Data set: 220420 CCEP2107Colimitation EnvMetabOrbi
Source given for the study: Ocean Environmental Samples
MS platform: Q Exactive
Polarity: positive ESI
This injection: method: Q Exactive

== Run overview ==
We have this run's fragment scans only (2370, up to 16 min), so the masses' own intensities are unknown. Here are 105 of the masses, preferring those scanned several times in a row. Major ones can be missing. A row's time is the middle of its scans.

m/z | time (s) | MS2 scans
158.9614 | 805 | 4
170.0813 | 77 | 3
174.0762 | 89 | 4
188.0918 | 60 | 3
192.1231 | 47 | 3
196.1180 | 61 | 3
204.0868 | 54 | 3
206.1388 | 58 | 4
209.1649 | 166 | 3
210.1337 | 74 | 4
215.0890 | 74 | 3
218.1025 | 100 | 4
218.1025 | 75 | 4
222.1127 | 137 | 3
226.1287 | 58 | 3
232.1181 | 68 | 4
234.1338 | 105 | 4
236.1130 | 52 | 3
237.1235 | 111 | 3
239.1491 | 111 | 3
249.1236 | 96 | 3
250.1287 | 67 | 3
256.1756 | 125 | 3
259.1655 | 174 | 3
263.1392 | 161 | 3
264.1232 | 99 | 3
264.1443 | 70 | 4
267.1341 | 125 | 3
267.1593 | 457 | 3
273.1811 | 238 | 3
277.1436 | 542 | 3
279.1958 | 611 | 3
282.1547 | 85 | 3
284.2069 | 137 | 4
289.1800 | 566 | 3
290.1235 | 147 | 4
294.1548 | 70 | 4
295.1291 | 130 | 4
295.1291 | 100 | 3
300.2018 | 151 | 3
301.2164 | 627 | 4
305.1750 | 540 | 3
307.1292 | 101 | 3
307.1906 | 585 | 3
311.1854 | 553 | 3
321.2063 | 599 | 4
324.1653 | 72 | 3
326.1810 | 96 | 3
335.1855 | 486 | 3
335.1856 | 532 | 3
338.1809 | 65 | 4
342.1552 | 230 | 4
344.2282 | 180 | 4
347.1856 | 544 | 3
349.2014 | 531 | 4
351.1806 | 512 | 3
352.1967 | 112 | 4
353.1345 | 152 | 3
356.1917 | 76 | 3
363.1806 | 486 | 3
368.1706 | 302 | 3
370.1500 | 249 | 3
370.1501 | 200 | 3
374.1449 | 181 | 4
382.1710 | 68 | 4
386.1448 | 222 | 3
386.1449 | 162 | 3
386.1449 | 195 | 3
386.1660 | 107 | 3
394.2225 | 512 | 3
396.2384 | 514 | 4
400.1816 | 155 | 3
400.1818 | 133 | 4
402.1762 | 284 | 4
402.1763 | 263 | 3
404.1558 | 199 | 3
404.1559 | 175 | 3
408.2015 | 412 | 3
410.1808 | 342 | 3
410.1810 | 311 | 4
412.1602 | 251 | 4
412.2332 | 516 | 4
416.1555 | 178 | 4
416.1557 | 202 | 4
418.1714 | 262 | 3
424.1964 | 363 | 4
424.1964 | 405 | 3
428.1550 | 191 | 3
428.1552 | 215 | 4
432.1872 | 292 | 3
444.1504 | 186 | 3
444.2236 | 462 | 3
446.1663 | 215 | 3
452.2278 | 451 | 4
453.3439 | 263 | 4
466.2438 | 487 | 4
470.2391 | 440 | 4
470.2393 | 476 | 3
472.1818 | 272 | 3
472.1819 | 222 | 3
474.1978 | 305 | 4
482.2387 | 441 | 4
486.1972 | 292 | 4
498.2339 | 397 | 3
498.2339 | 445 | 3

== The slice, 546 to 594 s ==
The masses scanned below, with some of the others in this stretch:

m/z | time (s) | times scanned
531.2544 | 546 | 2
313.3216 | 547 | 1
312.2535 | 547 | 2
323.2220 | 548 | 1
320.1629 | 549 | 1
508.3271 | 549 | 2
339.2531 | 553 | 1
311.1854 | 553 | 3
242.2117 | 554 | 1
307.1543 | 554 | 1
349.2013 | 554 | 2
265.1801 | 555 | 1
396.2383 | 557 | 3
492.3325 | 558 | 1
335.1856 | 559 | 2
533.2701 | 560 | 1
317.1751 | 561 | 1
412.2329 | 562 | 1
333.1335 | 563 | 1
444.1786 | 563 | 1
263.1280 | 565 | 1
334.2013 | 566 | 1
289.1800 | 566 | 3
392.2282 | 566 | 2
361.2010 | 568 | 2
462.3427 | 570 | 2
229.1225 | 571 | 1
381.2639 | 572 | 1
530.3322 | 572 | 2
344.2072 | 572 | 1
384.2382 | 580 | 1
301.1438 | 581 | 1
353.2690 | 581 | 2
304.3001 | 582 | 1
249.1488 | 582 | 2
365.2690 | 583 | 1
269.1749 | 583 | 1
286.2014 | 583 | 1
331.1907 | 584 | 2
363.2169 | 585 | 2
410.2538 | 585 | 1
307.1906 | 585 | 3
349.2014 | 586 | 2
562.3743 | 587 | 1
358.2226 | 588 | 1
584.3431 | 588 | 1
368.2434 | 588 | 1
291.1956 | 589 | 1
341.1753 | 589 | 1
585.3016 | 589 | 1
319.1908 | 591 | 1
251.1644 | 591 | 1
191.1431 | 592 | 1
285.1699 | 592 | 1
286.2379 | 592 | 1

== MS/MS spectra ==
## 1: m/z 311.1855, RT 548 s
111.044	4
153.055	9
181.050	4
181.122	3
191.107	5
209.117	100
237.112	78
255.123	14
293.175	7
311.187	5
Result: Likely formula C17H26O5 ([M+H]+, ion C17H27O5+).
Peak formulas, by exact mass: m/z 111.044 C6H7O2+; m/z 153.055 C8H9O3+; m/z 181.050 C9H9O4+; m/z 191.107 C12H15O2+; m/z 209.117 C12H17O3+; m/z 237.112 C13H17O4+ (loss of C4H10O); m/z 255.123 C13H19O5+ (loss of C4H8); m/z 293.175 C17H25O4+ (loss of H2O); m/z 311.187 precursor

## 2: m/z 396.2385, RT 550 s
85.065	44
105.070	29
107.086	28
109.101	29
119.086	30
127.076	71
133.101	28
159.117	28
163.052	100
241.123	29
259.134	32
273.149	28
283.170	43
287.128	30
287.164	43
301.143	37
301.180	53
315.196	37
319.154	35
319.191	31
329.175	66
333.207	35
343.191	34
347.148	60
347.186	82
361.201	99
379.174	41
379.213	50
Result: Likely formula C21H30O6 ([M+NH4]+, ion C21H34NO6+).
Peak formulas, by exact mass: m/z 85.065 C5H9O+; m/z 105.070 C8H9+; m/z 107.086 C8H11+; m/z 109.101 C8H13+; m/z 119.086 C9H11+; m/z 127.076 C7H11O2+; m/z 133.101 C10H13+; m/z 159.117 C12H15+; m/z 283.170 C19H23O2+; m/z 287.164 C18H23O3+; m/z 301.143 C18H21O4+; m/z 301.180 C19H25O3+; m/z 315.196 C20H27O3+; m/z 319.154 C18H23O5+; m/z 319.191 C19H27O4+ (loss of C2H7NO2); m/z 329.175 C20H25O4+; m/z 333.207 C20H29O4+ (loss of CH5NO2); m/z 343.191 C21H27O4+ (loss of 2 H2O + NH3); m/z 347.186 C20H27O5+; m/z 361.201 C21H29O5+ (loss of H2O + NH3); m/z 379.213 C21H31O6+ (loss of NH3)

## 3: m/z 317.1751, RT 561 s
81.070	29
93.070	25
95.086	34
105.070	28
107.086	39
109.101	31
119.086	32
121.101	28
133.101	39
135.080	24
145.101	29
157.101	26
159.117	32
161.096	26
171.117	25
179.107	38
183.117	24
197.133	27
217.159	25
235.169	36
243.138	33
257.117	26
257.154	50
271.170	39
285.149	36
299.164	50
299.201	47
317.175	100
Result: Likely formula C19H24O4 ([M+H]+, ion C19H25O4+).
Peak formulas, by exact mass: m/z 81.070 C6H9+; m/z 93.070 C7H9+; m/z 95.086 C7H11+; m/z 105.070 C8H9+; m/z 107.086 C8H11+; m/z 109.101 C8H13+; m/z 119.086 C9H11+; m/z 121.101 C9H13+; m/z 133.101 C10H13+; m/z 135.080 C9H11O+; m/z 145.101 C11H13+; m/z 157.101 C12H13+; m/z 159.117 C12H15+; m/z 161.096 C11H13O+; m/z 171.117 C13H15+; m/z 179.107 C11H15O2+; m/z 183.117 C14H15+; m/z 197.133 C15H17+; m/z 217.159 C15H21O+; m/z 235.169 C15H23O2+ (loss of C4H2O2); m/z 243.138 C16H19O2+ (loss of C3H6O2); m/z 257.117 C16H17O3+ (loss of C3H8O); m/z 257.154 C17H21O2+ (loss of C2H4O2); m/z 271.170 C18H23O2+ (loss of CH2O2); m/z 285.149 C18H21O3+ (loss of CH4O); m/z 299.164 C19H23O3+ (loss of H2O); m/z 317.175 precursor

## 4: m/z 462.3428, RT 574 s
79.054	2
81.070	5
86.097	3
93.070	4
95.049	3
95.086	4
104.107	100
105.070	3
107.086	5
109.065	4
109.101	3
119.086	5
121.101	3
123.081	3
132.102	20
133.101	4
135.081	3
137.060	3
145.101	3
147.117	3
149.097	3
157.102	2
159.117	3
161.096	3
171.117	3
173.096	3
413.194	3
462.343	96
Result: Tentatively LDGCC 14:0, CCCCCCCCCCCCCC(=O)OCC(O)COC(OCC[N+](C)(C)C)C(=O)[O-] or a related isomer (C24H47NO7, [M+H]+).
Structure candidates for C24H47NO7 [M+H]+, most likely first: LDGCC 14:0, CCCCCCCCCCCCCC(=O)OCC(O)COC(OCC[N+](C)(C)C)C(=O)[O-] (0.43); other (0.57)
Peak formulas, by exact mass: m/z 81.070 C6H9+; m/z 104.107 C5H14NO+; m/z 107.086 C8H11+; m/z 119.086 C9H11+; m/z 132.102 C6H14NO2+; m/z 133.101 C10H13+; m/z 462.343 precursor

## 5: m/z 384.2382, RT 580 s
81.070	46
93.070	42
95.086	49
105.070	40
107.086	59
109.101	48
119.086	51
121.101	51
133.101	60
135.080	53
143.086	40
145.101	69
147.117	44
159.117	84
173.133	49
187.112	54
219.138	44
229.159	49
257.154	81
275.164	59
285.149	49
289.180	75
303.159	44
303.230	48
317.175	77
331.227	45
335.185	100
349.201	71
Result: Likely formula C20H30O6 ([M+NH4]+, ion C20H34NO6+).
Peak formulas, by exact mass: m/z 81.070 C6H9+; m/z 93.070 C7H9+; m/z 95.086 C7H11+; m/z 105.070 C8H9+; m/z 107.086 C8H11+; m/z 109.101 C8H13+; m/z 119.086 C9H11+; m/z 121.101 C9H13+; m/z 133.101 C10H13+; m/z 135.080 C9H11O+; m/z 143.086 C11H11+; m/z 145.101 C11H13+; m/z 147.117 C11H15+; m/z 159.117 C12H15+; m/z 173.133 C13H17+; m/z 187.112 C13H15O+; m/z 219.138 C14H19O2+; m/z 257.154 C17H21O2+; m/z 275.164 C17H23O3+; m/z 285.149 C18H21O3+; m/z 289.180 C18H25O3+; m/z 303.159 C18H23O4+; m/z 317.175 C19H25O4+; m/z 335.185 C19H27O5+; m/z 349.201 C20H29O5+ (loss of H2O + NH3)

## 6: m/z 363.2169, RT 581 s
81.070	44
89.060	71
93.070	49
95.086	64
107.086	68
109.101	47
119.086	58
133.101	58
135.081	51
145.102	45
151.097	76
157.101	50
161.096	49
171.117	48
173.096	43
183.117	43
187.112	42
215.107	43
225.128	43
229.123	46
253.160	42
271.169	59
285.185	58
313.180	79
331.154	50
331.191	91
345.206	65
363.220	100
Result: Likely formula C21H30O5 ([M+H]+, ion C21H31O5+).
Structure candidates for C21H30O5 [M+H]+, most likely first: ludongnin G, COC1OCC2(C)CCCC3(COC(=O)C45CC(CCC43)C(C)C5=O)C12 (0.08); COC1CC2C3(C)CCC(OC3=O)C2(C)C23CCC(C(C)C)(C=C12)OO3 (0.04); other (0.88)
Peak formulas, by exact mass: m/z 81.070 C6H9+; m/z 93.070 C7H9+; m/z 95.086 C7H11+; m/z 107.086 C8H11+; m/z 109.101 C8H13+; m/z 119.086 C9H11+; m/z 133.101 C10H13+; m/z 135.081 C9H11O+; m/z 145.102 C11H13+; m/z 151.097 C6H15O4+; m/z 157.101 C12H13+; m/z 161.096 C11H13O+; m/z 171.117 C13H15+; m/z 173.096 C12H13O+; m/z 183.117 C14H15+; m/z 187.112 C13H15O+; m/z 215.107 C14H15O2+; m/z 229.123 C15H17O2+; m/z 253.160 C18H21O+; m/z 271.169 C18H23O2+ (loss of C3H8O3); m/z 285.185 C19H25O2+ (loss of C2H6O3); m/z 313.180 C20H25O3+; m/z 331.191 C20H27O4+ (loss of CH4O); m/z 345.206 C21H29O4+ (loss of H2O); m/z 363.220 precursor

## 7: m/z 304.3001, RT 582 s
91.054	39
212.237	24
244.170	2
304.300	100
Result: Benzododecinium, CCCCCCCCCCCC[N+](C)(C)Cc1ccccc1 or a close isomer (C21H38N, [M]+).
Peak formulas, by exact mass: m/z 91.054 C7H7+; m/z 212.237 C14H30N+ (loss of C7H8); m/z 304.300 precursor

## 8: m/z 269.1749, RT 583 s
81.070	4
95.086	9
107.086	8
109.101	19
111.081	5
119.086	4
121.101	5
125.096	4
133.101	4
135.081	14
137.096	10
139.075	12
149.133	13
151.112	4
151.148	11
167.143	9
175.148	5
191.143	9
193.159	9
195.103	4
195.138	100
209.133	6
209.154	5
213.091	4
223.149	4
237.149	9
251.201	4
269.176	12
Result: Likely formula C15H24O4 ([M+H]+, ion C15H25O4+).
Peak formulas, by exact mass: m/z 81.070 C6H9+; m/z 95.086 C7H11+; m/z 107.086 C8H11+; m/z 109.101 C8H13+; m/z 111.081 C7H11O+; m/z 121.101 C9H13+; m/z 133.101 C10H13+; m/z 135.081 C9H11O+; m/z 137.096 C9H13O+; m/z 139.075 C8H11O2+; m/z 149.133 C11H17+; m/z 151.148 C11H19+; m/z 167.143 C11H19O+; m/z 175.148 C13H19+ (loss of C2H6O4); m/z 191.143 C13H19O+ (loss of C2H6O3); m/z 193.159 C13H21O+ (loss of C2H4O3); m/z 195.138 C12H19O2+ (loss of C3H6O2); m/z 209.154 C13H21O2+ (loss of C2H4O2); m/z 237.149 C14H21O3+ (loss of CH4O); m/z 269.176 precursor

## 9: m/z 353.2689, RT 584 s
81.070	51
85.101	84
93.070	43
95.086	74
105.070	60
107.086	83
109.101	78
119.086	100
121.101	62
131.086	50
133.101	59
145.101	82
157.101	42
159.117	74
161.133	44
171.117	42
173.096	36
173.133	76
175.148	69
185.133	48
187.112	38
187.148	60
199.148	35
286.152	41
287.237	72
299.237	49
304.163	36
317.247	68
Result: Likely formula C21H36O4 ([M+H]+, ion C21H37O4+).
Peak formulas, by exact mass: m/z 81.070 C6H9+; m/z 85.101 C6H13+; m/z 93.070 C7H9+; m/z 95.086 C7H11+; m/z 105.070 C8H9+; m/z 107.086 C8H11+; m/z 109.101 C8H13+; m/z 119.086 C9H11+; m/z 121.101 C9H13+; m/z 131.086 C10H11+; m/z 133.101 C10H13+; m/z 145.101 C11H13+; m/z 157.101 C12H13+; m/z 159.117 C12H15+; m/z 161.133 C12H17+; m/z 171.117 C13H15+; m/z 173.096 C12H13O+; m/z 173.133 C13H17+; m/z 175.148 C13H19+; m/z 185.133 C14H17+; m/z 187.112 C13H15O+; m/z 187.148 C14H19+; m/z 287.237 C20H31O+; m/z 299.237 C21H31O+ (loss of 3 H2O); m/z 317.247 C21H33O2+ (loss of 2 H2O)

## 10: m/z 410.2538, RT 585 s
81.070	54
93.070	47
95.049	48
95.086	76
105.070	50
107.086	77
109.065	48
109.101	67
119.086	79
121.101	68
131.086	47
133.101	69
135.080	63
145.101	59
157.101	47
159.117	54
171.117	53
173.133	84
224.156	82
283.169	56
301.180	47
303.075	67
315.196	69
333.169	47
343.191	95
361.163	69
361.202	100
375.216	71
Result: Likely formula C22H32O6 ([M+NH4]+, ion C22H36NO6+).
Peak formulas, by exact mass: m/z 81.070 C6H9+; m/z 93.070 C7H9+; m/z 95.049 C6H7O+; m/z 95.086 C7H11+; m/z 105.070 C8H9+; m/z 107.086 C8H11+; m/z 109.065 C7H9O+; m/z 109.101 C8H13+; m/z 119.086 C9H11+; m/z 121.101 C9H13+; m/z 131.086 C10H11+; m/z 133.101 C10H13+; m/z 135.080 C9H11O+; m/z 145.101 C11H13+; m/z 157.101 C12H13+; m/z 159.117 C12H15+; m/z 171.117 C13H15+; m/z 173.133 C13H17+; m/z 224.156 C17H20+•; m/z 283.169 C19H23O2+; m/z 301.180 C19H25O3+; m/z 315.196 C20H27O3+; m/z 333.169 C19H25O5+; m/z 343.191 C21H27O4+; m/z 361.202 C21H29O5+; m/z 375.216 C22H31O5+ (loss of H2O + NH3)

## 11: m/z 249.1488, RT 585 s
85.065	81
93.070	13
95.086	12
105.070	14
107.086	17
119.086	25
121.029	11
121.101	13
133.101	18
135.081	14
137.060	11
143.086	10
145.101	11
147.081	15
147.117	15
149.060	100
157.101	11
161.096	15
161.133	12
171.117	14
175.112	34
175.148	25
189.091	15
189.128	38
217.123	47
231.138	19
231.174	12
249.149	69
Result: Ion formula C15H21O3+; adduct and structure open.
Peak formulas, by exact mass: m/z 85.065 C5H9O+; m/z 93.070 C7H9+; m/z 95.086 C7H11+; m/z 105.070 C8H9+; m/z 107.086 C8H11+; m/z 119.086 C9H11+; m/z 121.029 C7H5O2+; m/z 121.101 C9H13+; m/z 133.101 C10H13+; m/z 135.081 C9H11O+; m/z 137.060 C8H9O2+; m/z 143.086 C11H11+; m/z 145.101 C11H13+; m/z 147.081 C10H11O+; m/z 147.117 C11H15+; m/z 149.060 C9H9O2+; m/z 157.101 C12H13+ (loss of C3H8O3); m/z 161.096 C11H13O+ (loss of C4H8O2); m/z 161.133 C12H17+ (loss of C3H4O3); m/z 171.117 C13H15+ (loss of C2H6O3); m/z 175.112 C12H15O+ (loss of C3H6O2); m/z 175.148 C13H19+ (loss of C2H2O3); m/z 189.091 C12H13O2+ (loss of C3H8O); m/z 189.128 C13H17O+ (loss of C2H4O2); m/z 217.123 C14H17O2+ (loss of CH4O); m/z 231.138 C15H19O2+ (loss of H2O); m/z 249.149 precursor

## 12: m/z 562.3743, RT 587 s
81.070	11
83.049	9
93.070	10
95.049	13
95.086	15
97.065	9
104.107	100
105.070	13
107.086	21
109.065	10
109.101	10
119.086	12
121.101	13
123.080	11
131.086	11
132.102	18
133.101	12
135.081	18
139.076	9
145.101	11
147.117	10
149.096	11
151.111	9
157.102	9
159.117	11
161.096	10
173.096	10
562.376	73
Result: Best ion formula, uncertain: C32H52NO7+.
Peak formulas, by exact mass: m/z 81.070 C6H9+; m/z 83.049 C5H7O+; m/z 93.070 C7H9+; m/z 95.049 C6H7O+; m/z 95.086 C7H11+; m/z 97.065 C6H9O+; m/z 104.107 C5H14NO+; m/z 105.070 C8H9+; m/z 107.086 C8H11+; m/z 109.065 C7H9O+; m/z 109.101 C8H13+; m/z 119.086 C9H11+; m/z 121.101 C9H13+; m/z 123.080 C8H11O+; m/z 131.086 C10H11+; m/z 132.102 C6H14NO2+; m/z 133.101 C10H13+; m/z 135.081 C9H11O+; m/z 139.076 C8H11O2+; m/z 145.101 C11H13+; m/z 147.117 C11H15+; m/z 149.096 C10H13O+; m/z 151.111 C10H15O+; m/z 157.102 C12H13+; m/z 159.117 C12H15+; m/z 161.096 C11H13O+; m/z 173.096 C12H13O+; m/z 562.376 precursor

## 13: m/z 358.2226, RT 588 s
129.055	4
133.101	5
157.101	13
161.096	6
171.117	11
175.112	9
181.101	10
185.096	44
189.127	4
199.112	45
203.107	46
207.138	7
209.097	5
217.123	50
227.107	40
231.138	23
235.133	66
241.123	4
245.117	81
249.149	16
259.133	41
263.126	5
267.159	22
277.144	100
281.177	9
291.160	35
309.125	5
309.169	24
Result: Likely formula C18H28O6 ([M+NH4]+, ion C18H32NO6+).
Peak formulas, by exact mass: m/z 129.055 C6H9O3+; m/z 133.101 C10H13+; m/z 157.101 C12H13+; m/z 161.096 C11H13O+; m/z 171.117 C13H15+; m/z 175.112 C12H15O+; m/z 181.101 C14H13+; m/z 185.096 C13H13O+; m/z 189.127 C13H17O+; m/z 207.138 C13H19O2+; m/z 227.107 C15H15O2+; m/z 231.138 C15H19O2+; m/z 241.123 C16H17O2+; m/z 245.117 C15H17O3+; m/z 249.149 C15H21O3+; m/z 259.133 C16H19O3+; m/z 267.159 C15H23O4+ (loss of C3H9NO2); m/z 277.144 C16H21O4+; m/z 291.160 C17H23O4+; m/z 309.169 C17H25O5+

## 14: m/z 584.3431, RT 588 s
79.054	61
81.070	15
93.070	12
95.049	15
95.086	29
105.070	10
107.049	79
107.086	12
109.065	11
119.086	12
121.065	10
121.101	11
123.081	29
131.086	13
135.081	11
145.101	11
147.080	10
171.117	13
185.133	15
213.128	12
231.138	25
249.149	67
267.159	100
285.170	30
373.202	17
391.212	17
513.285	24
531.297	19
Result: Likely formula C30H46O10 ([M+NH4]+, ion C30H50NO10+).
Peak formulas, by exact mass: m/z 79.054 C6H7+; m/z 81.070 C6H9+; m/z 93.070 C7H9+; m/z 95.049 C6H7O+; m/z 95.086 C7H11+; m/z 105.070 C8H9+; m/z 107.049 C7H7O+; m/z 107.086 C8H11+; m/z 109.065 C7H9O+; m/z 119.086 C9H11+; m/z 121.065 C8H9O+; m/z 121.101 C9H13+; m/z 123.081 C8H11O+; m/z 131.086 C10H11+; m/z 135.081 C9H11O+; m/z 145.101 C11H13+; m/z 147.080 C10H11O+; m/z 171.117 C13H15+; m/z 185.133 C14H17+; m/z 213.128 C15H17O+; m/z 231.138 C15H19O2+; m/z 249.149 C15H21O3+; m/z 267.159 C15H23O4+; m/z 285.170 C15H25O5+; m/z 391.212 C22H31O6+; m/z 513.285 C30H41O7+; m/z 531.297 C30H43O8+ (loss of 2 H2O + NH3)

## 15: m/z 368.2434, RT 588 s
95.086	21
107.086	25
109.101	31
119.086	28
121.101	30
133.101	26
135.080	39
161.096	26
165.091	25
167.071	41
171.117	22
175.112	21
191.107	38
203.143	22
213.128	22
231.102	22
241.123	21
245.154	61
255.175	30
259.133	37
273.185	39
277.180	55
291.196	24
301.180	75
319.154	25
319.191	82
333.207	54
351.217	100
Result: Likely formula C20H30O5 ([M+NH4]+, ion C20H34NO5+).
Peak formulas, by exact mass: m/z 95.086 C7H11+; m/z 107.086 C8H11+; m/z 109.101 C8H13+; m/z 119.086 C9H11+; m/z 121.101 C9H13+; m/z 133.101 C10H13+; m/z 135.080 C9H11O+; m/z 161.096 C11H13O+; m/z 165.091 C10H13O2+; m/z 167.071 C9H11O3+; m/z 171.117 C13H15+; m/z 175.112 C12H15O+; m/z 191.107 C12H15O2+; m/z 203.143 C14H19O+; m/z 255.175 C18H23O+; m/z 273.185 C18H25O2+; m/z 277.180 C17H25O3+ (loss of C3H9NO2); m/z 291.196 C18H27O3+ (loss of C2H7NO2); m/z 301.180 C19H25O3+; m/z 319.191 C19H27O4+; m/z 333.207 C20H29O4+ (loss of H2O + NH3); m/z 351.217 C20H31O5+ (loss of NH3)

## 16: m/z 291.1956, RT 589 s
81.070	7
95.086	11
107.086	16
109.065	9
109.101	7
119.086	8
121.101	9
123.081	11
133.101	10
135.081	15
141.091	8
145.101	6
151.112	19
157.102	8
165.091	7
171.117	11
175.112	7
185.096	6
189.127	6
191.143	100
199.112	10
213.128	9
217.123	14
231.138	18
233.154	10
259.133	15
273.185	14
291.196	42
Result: Ion formula C18H27O3+; adduct and structure open.
Peak formulas, by exact mass: m/z 81.070 C6H9+; m/z 95.086 C7H11+; m/z 107.086 C8H11+; m/z 109.065 C7H9O+; m/z 109.101 C8H13+; m/z 119.086 C9H11+; m/z 121.101 C9H13+; m/z 123.081 C8H11O+; m/z 133.101 C10H13+; m/z 135.081 C9H11O+; m/z 141.091 C8H13O2+; m/z 145.101 C11H13+; m/z 151.112 C10H15O+; m/z 157.102 C12H13+; m/z 165.091 C10H13O2+; m/z 171.117 C13H15+; m/z 175.112 C12H15O+; m/z 189.127 C13H17O+; m/z 191.143 C13H19O+; m/z 213.128 C15H17O+; m/z 217.123 C14H17O2+ (loss of C4H10O); m/z 231.138 C15H19O2+ (loss of C3H8O); m/z 233.154 C15H21O2+ (loss of C3H6O); m/z 273.185 C18H25O2+ (loss of H2O); m/z 291.196 precursor

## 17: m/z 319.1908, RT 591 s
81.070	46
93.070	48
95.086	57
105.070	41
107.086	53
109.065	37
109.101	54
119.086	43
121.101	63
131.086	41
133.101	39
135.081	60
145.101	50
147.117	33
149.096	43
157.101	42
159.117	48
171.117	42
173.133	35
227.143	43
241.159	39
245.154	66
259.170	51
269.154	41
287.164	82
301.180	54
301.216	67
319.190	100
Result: Ion formula C19H27O4+; adduct and structure open.
Peak formulas, by exact mass: m/z 81.070 C6H9+; m/z 93.070 C7H9+; m/z 95.086 C7H11+; m/z 105.070 C8H9+; m/z 107.086 C8H11+; m/z 109.065 C7H9O+; m/z 109.101 C8H13+; m/z 119.086 C9H11+; m/z 121.101 C9H13+; m/z 131.086 C10H11+; m/z 133.101 C10H13+; m/z 135.081 C9H11O+; m/z 145.101 C11H13+; m/z 147.117 C11H15+; m/z 149.096 C10H13O+; m/z 157.101 C12H13+; m/z 159.117 C12H15+; m/z 171.117 C13H15+; m/z 173.133 C13H17+; m/z 227.143 C16H19O+ (loss of C3H8O3); m/z 241.159 C17H21O+ (loss of C2H6O3); m/z 245.154 C16H21O2+ (loss of C3H6O2); m/z 259.170 C17H23O2+ (loss of C2H4O2); m/z 269.154 C18H21O2+; m/z 287.164 C18H23O3+ (loss of CH4O); m/z 301.180 C19H25O3+ (loss of H2O); m/z 319.190 precursor

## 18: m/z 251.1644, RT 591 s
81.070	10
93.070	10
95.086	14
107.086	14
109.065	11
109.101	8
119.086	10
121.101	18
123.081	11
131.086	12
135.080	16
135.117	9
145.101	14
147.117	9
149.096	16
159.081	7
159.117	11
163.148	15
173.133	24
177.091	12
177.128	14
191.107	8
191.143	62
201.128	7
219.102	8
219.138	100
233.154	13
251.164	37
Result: Likely formula C15H22O3 ([M+H]+, ion C15H23O3+).
Peak formulas, by exact mass: m/z 81.070 C6H9+; m/z 93.070 C7H9+; m/z 95.086 C7H11+; m/z 107.086 C8H11+; m/z 109.065 C7H9O+; m/z 109.101 C8H13+; m/z 119.086 C9H11+; m/z 121.101 C9H13+; m/z 123.081 C8H11O+; m/z 131.086 C10H11+; m/z 135.080 C9H11O+; m/z 135.117 C10H15+; m/z 145.101 C11H13+; m/z 147.117 C11H15+; m/z 149.096 C10H13O+; m/z 159.117 C12H15+ (loss of C3H8O3); m/z 163.148 C12H19+ (loss of C3H4O3); m/z 173.133 C13H17+ (loss of C2H6O3); m/z 177.091 C11H13O2+ (loss of C4H10O); m/z 177.128 C12H17O+ (loss of C3H6O2); m/z 191.107 C12H15O2+ (loss of C3H8O); m/z 191.143 C13H19O+ (loss of C2H4O2); m/z 201.128 C14H17O+; m/z 219.138 C14H19O2+ (loss of CH4O); m/z 233.154 C15H21O2+ (loss of H2O); m/z 251.164 precursor

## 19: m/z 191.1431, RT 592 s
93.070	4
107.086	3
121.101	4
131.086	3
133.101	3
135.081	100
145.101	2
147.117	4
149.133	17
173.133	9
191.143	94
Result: Ion formula C13H19O+; adduct and structure open.
Peak formulas, by exact mass: m/z 93.070 C7H9+ (loss of C6H10O); m/z 135.081 C9H11O+ (loss of C4H8); m/z 149.133 C11H17+ (loss of C2H2O); m/z 173.133 C13H17+ (loss of H2O); m/z 191.143 precursor

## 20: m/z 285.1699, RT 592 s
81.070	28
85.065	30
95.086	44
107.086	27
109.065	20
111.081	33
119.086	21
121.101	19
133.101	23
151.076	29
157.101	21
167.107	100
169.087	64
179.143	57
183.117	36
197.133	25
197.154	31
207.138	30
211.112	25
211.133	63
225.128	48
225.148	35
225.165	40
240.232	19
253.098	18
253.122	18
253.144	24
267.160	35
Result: Ion formula C15H25O5+; adduct and structure open.
Peak formulas, by exact mass: m/z 81.070 C6H9+; m/z 85.065 C5H9O+; m/z 95.086 C7H11+; m/z 107.086 C8H11+; m/z 109.065 C7H9O+; m/z 111.081 C7H11O+; m/z 119.086 C9H11+; m/z 121.101 C9H13+; m/z 133.101 C10H13+; m/z 151.076 C9H11O2+; m/z 157.101 C12H13+; m/z 167.107 C10H15O2+; m/z 169.087 C9H13O3+; m/z 179.143 C12H19O+; m/z 183.117 C14H15+; m/z 197.154 C12H21O2+ (loss of C3H4O3); m/z 207.138 C13H19O2+ (loss of C2H6O3); m/z 211.133 C12H19O3+ (loss of C3H6O2); m/z 225.148 C13H21O3+ (loss of C2H4O2); m/z 253.144 C14H21O4+ (loss of CH4O); m/z 267.160 C15H23O4+ (loss of H2O)

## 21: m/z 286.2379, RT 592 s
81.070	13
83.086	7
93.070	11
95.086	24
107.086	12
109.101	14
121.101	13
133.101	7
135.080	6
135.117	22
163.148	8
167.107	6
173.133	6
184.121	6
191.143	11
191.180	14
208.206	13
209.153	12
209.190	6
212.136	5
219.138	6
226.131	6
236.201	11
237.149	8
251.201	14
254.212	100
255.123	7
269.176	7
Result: Ion formula C16H32NO3+; adduct and structure open.
Peak formulas, by exact mass: m/z 81.070 C6H9+; m/z 83.086 C6H11+; m/z 93.070 C7H9+; m/z 95.086 C7H11+; m/z 107.086 C8H11+; m/z 109.101 C8H13+; m/z 121.101 C9H13+; m/z 133.101 C10H13+; m/z 135.080 C9H11O+; m/z 135.117 C10H15+; m/z 173.133 C13H17+; m/z 191.143 C13H19O+; m/z 191.180 C14H23+; m/z 208.206 C14H26N+ (loss of C2H6O3); m/z 209.153 C13H21O2+; m/z 209.190 C14H25O+ (loss of C2H7NO2); m/z 236.201 C15H26NO+; m/z 251.201 C16H27O2+ (loss of H2O + NH3); m/z 254.212 C15H28NO2+ (loss of CH4O)

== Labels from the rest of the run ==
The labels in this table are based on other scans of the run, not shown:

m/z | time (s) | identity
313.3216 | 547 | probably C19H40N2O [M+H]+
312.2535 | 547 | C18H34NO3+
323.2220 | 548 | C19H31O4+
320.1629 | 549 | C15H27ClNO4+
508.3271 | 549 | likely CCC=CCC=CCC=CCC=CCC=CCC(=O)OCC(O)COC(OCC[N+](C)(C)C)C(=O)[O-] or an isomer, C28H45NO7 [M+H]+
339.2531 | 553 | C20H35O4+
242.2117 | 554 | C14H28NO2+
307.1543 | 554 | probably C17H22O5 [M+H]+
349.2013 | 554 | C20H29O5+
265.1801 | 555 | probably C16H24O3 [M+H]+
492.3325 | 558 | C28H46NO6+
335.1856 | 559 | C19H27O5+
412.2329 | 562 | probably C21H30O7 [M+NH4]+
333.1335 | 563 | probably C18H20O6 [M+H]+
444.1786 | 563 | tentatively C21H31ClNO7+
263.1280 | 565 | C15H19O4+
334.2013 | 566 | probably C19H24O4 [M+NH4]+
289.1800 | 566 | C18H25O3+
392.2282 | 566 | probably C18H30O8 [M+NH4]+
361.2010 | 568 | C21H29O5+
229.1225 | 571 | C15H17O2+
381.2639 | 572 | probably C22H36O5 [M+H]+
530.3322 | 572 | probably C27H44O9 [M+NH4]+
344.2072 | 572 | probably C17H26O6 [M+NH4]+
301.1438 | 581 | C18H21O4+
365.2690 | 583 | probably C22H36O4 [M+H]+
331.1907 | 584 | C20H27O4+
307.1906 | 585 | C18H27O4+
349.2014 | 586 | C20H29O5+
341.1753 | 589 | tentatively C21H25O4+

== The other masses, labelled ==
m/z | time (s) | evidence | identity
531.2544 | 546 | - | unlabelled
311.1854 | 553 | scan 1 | probably C17H26O5 [M+H]+
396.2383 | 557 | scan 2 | probably C21H30O6 [M+NH4]+
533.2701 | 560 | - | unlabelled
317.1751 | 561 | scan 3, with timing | probably [M+H]+ of the molecule that gives 334.2013 (C19H24O4)
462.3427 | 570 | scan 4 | tentatively LDGCC 14:0 or an isomer, C24H47NO7 [M+H]+
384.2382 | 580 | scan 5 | probably C20H30O6 [M+NH4]+
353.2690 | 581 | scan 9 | probably C21H36O4 [M+H]+
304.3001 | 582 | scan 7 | Benzododecinium or an isomer, C21H38N [M]+, usually a lab contaminant
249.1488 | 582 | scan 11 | C15H21O3+
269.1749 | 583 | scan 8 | probably C15H24O4 [M+H]+
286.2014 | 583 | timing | probably [M+NH4]+ of the molecule that gives 269.1749 (C15H24O4)
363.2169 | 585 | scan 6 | probably C21H30O5 [M+H]+
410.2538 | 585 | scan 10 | probably C22H32O6 [M+NH4]+
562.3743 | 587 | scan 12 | tentatively C32H52NO7+
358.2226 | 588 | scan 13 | probably C18H28O6 [M+NH4]+
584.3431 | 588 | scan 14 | probably C30H46O10 [M+NH4]+
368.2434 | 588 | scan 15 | probably C20H30O5 [M+NH4]+
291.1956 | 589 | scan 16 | C18H27O3+
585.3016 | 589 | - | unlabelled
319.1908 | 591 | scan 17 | C19H27O4+
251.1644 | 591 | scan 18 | probably C15H22O3 [M+H]+
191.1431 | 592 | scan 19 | C13H19O+
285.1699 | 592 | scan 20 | C15H25O5+
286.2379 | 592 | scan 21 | C16H32NO3+

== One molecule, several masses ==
- At 566 s, 2 masses probably come from one molecule, C19H24O4: 334.2013 [M+NH4]+ and 317.1751 [M+H]+.
- At 583 s, 2 masses probably come from one molecule, C15H24O4: 269.1749 [M+H]+ and 286.2014 [M+NH4]+.